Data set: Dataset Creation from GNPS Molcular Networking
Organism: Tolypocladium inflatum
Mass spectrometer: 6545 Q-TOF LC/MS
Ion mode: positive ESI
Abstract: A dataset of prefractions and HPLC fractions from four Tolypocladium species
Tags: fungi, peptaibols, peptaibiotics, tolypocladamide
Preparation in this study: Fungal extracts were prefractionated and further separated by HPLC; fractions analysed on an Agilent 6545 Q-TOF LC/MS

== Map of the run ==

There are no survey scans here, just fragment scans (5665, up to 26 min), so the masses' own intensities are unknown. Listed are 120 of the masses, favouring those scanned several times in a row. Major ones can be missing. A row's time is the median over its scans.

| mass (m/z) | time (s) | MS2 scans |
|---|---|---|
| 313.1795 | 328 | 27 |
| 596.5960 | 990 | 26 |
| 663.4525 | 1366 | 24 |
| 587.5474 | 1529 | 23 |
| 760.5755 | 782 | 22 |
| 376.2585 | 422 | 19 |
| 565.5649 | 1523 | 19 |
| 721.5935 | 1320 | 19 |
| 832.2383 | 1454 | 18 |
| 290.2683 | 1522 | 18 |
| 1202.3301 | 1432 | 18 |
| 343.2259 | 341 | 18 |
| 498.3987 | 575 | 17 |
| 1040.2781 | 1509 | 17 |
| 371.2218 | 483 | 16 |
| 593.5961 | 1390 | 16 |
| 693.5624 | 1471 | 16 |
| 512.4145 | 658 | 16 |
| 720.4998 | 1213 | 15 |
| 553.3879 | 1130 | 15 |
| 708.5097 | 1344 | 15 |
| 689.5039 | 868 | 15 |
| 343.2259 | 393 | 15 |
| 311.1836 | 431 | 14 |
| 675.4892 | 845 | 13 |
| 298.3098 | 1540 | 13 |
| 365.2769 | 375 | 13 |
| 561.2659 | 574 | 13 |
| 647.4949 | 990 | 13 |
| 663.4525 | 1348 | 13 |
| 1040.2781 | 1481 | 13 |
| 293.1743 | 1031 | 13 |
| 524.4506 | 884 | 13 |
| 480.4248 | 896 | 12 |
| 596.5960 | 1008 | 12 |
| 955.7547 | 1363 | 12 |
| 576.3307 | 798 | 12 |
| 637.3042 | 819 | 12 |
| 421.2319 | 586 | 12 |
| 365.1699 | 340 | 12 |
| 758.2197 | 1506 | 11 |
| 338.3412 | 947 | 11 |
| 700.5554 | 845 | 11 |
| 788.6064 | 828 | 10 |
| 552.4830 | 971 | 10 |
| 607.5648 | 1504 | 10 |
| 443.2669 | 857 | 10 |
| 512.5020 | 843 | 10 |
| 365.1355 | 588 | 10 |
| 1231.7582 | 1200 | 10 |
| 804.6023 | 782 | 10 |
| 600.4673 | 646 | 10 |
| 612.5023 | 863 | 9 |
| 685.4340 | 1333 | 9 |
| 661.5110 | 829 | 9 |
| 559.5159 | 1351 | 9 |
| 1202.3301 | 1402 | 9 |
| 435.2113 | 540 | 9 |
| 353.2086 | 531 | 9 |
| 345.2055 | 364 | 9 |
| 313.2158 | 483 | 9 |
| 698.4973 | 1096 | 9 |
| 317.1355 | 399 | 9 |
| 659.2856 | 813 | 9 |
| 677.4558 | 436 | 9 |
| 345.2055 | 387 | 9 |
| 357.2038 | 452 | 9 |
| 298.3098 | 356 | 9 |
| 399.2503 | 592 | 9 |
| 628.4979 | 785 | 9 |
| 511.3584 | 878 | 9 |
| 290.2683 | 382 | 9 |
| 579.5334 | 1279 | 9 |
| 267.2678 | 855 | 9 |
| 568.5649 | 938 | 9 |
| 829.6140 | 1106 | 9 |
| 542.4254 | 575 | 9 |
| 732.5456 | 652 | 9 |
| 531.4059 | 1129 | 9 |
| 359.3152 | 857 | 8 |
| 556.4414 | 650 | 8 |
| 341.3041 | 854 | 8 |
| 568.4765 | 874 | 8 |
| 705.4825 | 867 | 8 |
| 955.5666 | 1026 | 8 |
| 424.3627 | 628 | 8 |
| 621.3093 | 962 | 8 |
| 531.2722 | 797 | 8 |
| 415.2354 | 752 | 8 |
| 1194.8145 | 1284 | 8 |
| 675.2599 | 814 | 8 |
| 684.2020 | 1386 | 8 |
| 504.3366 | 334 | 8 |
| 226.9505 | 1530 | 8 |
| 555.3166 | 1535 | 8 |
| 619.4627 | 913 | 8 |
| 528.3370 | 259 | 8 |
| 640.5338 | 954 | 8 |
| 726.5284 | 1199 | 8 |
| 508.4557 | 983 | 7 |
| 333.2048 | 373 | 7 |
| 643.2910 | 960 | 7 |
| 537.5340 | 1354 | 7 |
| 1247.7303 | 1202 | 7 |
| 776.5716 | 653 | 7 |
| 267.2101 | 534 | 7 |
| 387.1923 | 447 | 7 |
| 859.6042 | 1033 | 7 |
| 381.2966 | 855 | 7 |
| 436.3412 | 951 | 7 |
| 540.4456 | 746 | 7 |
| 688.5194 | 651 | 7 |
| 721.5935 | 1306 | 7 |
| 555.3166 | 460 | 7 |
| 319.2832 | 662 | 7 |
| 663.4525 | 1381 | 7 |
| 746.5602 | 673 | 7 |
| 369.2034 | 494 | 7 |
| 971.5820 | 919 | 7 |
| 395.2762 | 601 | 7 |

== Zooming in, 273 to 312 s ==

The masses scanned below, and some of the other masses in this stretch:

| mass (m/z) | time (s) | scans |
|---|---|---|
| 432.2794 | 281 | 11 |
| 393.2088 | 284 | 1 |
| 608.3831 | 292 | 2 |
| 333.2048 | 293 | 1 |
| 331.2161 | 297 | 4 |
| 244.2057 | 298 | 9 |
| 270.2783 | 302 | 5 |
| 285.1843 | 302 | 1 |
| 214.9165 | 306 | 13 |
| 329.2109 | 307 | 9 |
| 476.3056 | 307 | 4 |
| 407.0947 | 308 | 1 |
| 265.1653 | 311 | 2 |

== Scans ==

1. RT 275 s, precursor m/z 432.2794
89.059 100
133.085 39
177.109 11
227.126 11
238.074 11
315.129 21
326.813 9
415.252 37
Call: Nonaethylene glycol, OCCOCCOCCOCCOCCOCCOCCOCCOCCO or a close isomer (C18H38O10, [M+NH4]+). Class: Organooxygen compounds.
Fragment ions: 89.059 C4H9O2+; 133.085 C6H13O3+; 415.252 C18H39O10+ loss of NH3
Possible structures for C18H38O10 [M+NH4]+ (probability): Nonaethylene glycol, OCCOCCOCCOCCOCCOCCOCCOCCOCCO 0.42; none of these 0.58

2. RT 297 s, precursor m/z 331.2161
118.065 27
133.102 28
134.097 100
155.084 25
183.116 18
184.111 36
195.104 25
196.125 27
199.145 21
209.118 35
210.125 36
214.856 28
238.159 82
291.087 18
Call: C23H27N2+; most likely C23H26N2 as [M+H]+. No structure assigned.
Fragment ions: 118.065 C8H8N+; 134.097 C9H12N+; 183.116 C14H15+; 195.104 C14H13N+•; 196.125 C15H16+•; 238.159 C17H20N+ loss of C6H7N
Possible structures for C23H26N2 [M+H]+ (probability): Leucomalachite green, CN(C)c1ccc(C(c2ccccc2)c2ccc(N(C)C)cc2)cc1 0.09; Cc1cc(C(c2ccccc2)c2cc(C)c(N)cc2C)c(C)cc1N 0.03; none of these 0.88

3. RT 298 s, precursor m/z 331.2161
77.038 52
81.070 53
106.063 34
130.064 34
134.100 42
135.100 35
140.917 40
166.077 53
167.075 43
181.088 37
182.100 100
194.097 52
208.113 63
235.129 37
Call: Ion formula probably C23H27N2+.

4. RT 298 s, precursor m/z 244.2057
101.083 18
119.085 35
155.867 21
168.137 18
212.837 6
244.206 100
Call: Composition C17H26N+; not identified further.

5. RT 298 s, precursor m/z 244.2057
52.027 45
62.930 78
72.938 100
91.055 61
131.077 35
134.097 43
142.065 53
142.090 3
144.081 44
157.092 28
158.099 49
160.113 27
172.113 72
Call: Ion formula probably C17H26N+. This scan alone may not settle the call. Much of the strong signal is not assigned to this ion.

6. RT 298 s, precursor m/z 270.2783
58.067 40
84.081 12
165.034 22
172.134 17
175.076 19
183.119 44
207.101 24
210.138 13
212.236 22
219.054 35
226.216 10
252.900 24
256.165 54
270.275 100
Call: Fragments with one fitting formula: 84.081 C5H10N+. Commonly read as 84.081 (lysine or pipecolate immonium), though other structures fit.

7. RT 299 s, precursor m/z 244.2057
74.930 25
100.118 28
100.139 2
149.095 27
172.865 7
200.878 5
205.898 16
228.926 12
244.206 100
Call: Composition C17H26N+; not identified further. This scan alone may not settle the call. Much of the strong signal is not assigned to this ion.

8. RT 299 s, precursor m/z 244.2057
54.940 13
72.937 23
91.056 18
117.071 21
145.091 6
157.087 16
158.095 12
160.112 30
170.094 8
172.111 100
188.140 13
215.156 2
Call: C17H26N+; most likely C17H25N as [M+H]+. No structure assigned.
Fragment ions: 158.095 C11H12N+ loss of C6H14; 160.112 C11H14N+ loss of C6H12; 172.111 C12H14N+ loss of C5H12
Possible structures (probability): Phencyclidine, c1ccc(C2(N3CCCCC3)CCCCC2)cc1 as [M+H]+ 0.11; 9-butyl-1,2,3,4,5,6,7,8-octahydroacridine, CCCCc1c2c(nc3c1CCCC3)CCCC2 as [M+H]+ 0.06; 1-hexyl-2,3,3-trimethylindol-1-ium, CCCCCC[N+]1=C(C)C(C)(C)c2ccccc21 as [M]+ 0.04; C=CC(=CC)N(c1ccc(C)cc1C)C(C)CC as [M+H]+ 0.03; none of these 0.76

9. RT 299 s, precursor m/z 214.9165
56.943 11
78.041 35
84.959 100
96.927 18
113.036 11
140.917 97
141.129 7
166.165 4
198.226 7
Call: Likely inorganic or metal-containing ion.

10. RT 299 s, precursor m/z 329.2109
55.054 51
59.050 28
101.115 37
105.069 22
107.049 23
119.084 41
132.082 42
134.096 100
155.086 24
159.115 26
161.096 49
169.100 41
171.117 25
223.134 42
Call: C21H29O3+; most likely C21H28O3 as [M+H]+. No structure assigned.

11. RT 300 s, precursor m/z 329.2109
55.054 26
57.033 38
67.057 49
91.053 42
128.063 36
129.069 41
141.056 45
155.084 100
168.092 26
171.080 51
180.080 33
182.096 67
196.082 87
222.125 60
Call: Ion formula probably C21H29O3+.
Fragment ions: 55.054 C4H7+; 57.033 C3H5O+; 91.053 C7H7+; 128.063 C10H8+•; 155.084 C12H11+; 168.092 C13H12+•; 171.080 C12H11O+; 222.125 C13H18O3+•
Possible structures (probability): C=CCCC=CC#CC#CCCCCCCC1C(=O)OC(C)C1O as [M+H]+ 0.06; CCCCCC(=O)C=CC1(O)CC(O)C=C1CC=CCCCC(=O)OC as [M+H-2H2O]+ 0.05; none of these 0.89

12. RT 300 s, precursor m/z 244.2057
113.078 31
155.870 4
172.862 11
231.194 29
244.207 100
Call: Composition C17H26N+; not identified further. This scan alone may not settle the call.

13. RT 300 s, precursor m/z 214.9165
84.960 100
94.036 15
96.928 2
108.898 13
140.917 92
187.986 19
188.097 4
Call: Likely inorganic or metal-containing ion.

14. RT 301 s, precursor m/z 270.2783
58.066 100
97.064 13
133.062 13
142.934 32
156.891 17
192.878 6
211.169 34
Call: Composition C17H36NO+; not identified further. This scan alone may not settle the call.
Fragment ions: 58.066 C3H8N+; 97.064 C6H9O+

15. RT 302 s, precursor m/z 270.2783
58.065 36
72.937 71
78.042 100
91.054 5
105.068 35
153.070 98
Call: Composition C17H36NO+; not identified further. This scan alone may not settle the call. Much of the strong signal is not assigned to this ion.

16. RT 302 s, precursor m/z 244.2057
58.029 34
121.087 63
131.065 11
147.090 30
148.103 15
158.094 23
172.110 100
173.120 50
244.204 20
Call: Ion formula probably C17H26N+. This scan alone may not settle the call. Much of the strong signal is not assigned to this ion.

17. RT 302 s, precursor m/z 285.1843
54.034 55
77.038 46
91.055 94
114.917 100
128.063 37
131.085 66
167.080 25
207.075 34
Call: Ion formula probably C19H25O2+.

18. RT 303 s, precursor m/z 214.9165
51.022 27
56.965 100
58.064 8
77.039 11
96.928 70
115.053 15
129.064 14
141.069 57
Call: Ion formula probably C3H2Cl2N2O3P+. This scan alone may not settle the call. Much of the strong signal is not assigned to this ion.

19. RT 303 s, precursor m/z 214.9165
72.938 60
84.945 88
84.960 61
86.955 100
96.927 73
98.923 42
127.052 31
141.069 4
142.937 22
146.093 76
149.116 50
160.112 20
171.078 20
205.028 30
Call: Ion formula probably C3H2Cl2N2O3P+. This scan alone may not settle the call. Much of the strong signal is not assigned to this ion.

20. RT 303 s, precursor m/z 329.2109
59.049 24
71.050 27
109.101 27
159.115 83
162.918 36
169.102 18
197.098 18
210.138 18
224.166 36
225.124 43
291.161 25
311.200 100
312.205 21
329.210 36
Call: C21H29O3+; most likely C21H28O3 as [M+H]+. No structure assigned.

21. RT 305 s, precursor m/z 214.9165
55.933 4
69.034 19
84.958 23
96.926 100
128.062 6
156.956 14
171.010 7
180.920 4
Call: Likely inorganic or metal-containing ion.

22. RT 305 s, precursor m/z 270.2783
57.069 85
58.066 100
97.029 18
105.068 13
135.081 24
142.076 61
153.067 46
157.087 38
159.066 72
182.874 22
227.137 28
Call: Ion formula probably C17H36NO+. Much of the strong signal is not assigned to this ion.

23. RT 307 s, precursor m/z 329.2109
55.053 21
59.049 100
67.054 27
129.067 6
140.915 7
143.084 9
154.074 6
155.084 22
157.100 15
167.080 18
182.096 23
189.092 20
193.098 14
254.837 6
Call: Ion formula probably C21H29O3+.
Fragment ions: 55.053 C4H7+; 59.049 C3H7O+; 67.054 C5H7+; 143.084 C11H11+; 157.100 C12H13+

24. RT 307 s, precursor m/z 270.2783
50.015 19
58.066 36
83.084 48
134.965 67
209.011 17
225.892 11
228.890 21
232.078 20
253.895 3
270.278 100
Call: Ion formula probably C17H36NO+. This scan alone may not settle the call.

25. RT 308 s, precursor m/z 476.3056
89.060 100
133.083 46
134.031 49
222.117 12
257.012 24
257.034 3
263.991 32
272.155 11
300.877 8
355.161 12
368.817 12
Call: [M+NH4]+ of C20H42O11, probably decaethylene glycol, OCCOCCOCCOCCOCCOCCOCCOCCOCCOCCO. Much of the strong signal is not assigned to this ion.

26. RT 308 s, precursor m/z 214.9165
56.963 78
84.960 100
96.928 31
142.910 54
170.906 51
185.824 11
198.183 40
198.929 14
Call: Likely inorganic or metal-containing ion.

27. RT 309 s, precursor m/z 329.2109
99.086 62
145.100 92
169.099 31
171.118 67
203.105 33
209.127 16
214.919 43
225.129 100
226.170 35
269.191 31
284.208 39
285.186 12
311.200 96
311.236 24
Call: Composition C21H29O3+; not identified further.

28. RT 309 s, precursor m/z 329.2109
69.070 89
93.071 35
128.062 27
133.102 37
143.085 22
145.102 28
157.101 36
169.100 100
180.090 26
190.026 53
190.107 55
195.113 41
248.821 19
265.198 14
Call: Composition C21H29O3+; not identified further.
Fragment ions: 69.070 C5H9+; 93.071 C7H9+; 128.062 C10H8+•; 143.085 C11H11+; 145.102 C11H13+; 157.101 C12H13+; 169.100 C13H13+
Possible structures for C21H28O3 [M+H]+ (probability): C#CC1CC2CC(=O)C3C4CCC(=O)C4(C)CCC3C2(C)CC1O 0.08; Mirasorvone, CC1(O)OCC23CCC4C(C=CC5=CC(=O)CCC54C)C2CCC13 0.06; CC(C(=O)O)C1CCC2c3ccc4c(c3CCC21C)CCC(O)C4 0.06; none of these 0.80

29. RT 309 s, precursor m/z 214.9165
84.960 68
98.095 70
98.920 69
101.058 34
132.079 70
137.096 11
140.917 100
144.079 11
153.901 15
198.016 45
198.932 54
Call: Ion formula probably C3H2Cl2N2O3P+. This scan alone may not settle the call. Much of the strong signal is not assigned to this ion.

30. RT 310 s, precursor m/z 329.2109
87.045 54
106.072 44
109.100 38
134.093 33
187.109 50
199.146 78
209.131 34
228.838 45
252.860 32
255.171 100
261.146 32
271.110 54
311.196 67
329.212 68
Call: Ion formula probably C21H29O3+. Much of the strong signal is not assigned to this ion.

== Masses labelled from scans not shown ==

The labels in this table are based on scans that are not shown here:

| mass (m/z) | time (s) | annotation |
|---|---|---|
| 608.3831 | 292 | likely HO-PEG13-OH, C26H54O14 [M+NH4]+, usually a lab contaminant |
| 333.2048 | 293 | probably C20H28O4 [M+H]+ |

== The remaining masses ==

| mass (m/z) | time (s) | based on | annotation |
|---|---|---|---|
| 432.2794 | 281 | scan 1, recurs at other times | Nonaethylene glycol or an isomer, C18H38O10 [M+NH4]+, usually a lab contaminant (perhaps background, or a peak's tail) |
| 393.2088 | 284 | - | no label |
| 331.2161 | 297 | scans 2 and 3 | probably C23H26N2 [M+H]+ |
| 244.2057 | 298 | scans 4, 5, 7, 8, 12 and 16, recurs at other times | probably C17H25N [M+H]+ (perhaps background, or a peak's tail) |
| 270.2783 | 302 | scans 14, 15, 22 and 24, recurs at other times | probably C17H36NO+ (perhaps background, or a peak's tail) |
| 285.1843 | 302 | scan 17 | tentatively C19H25O2+ |
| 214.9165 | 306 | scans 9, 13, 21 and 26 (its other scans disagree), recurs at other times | probably an inorganic or metal-containing ion (perhaps background, or a peak's tail) |
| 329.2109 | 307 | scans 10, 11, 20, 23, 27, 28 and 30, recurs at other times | probably C21H28O3 [M+H]+ (perhaps background, or a peak's tail) |
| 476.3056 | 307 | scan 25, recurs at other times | likely decaethylene glycol, C20H42O11 [M+NH4]+ (the spectrum may be mixed), usually a lab contaminant (perhaps background, or a peak's tail) |
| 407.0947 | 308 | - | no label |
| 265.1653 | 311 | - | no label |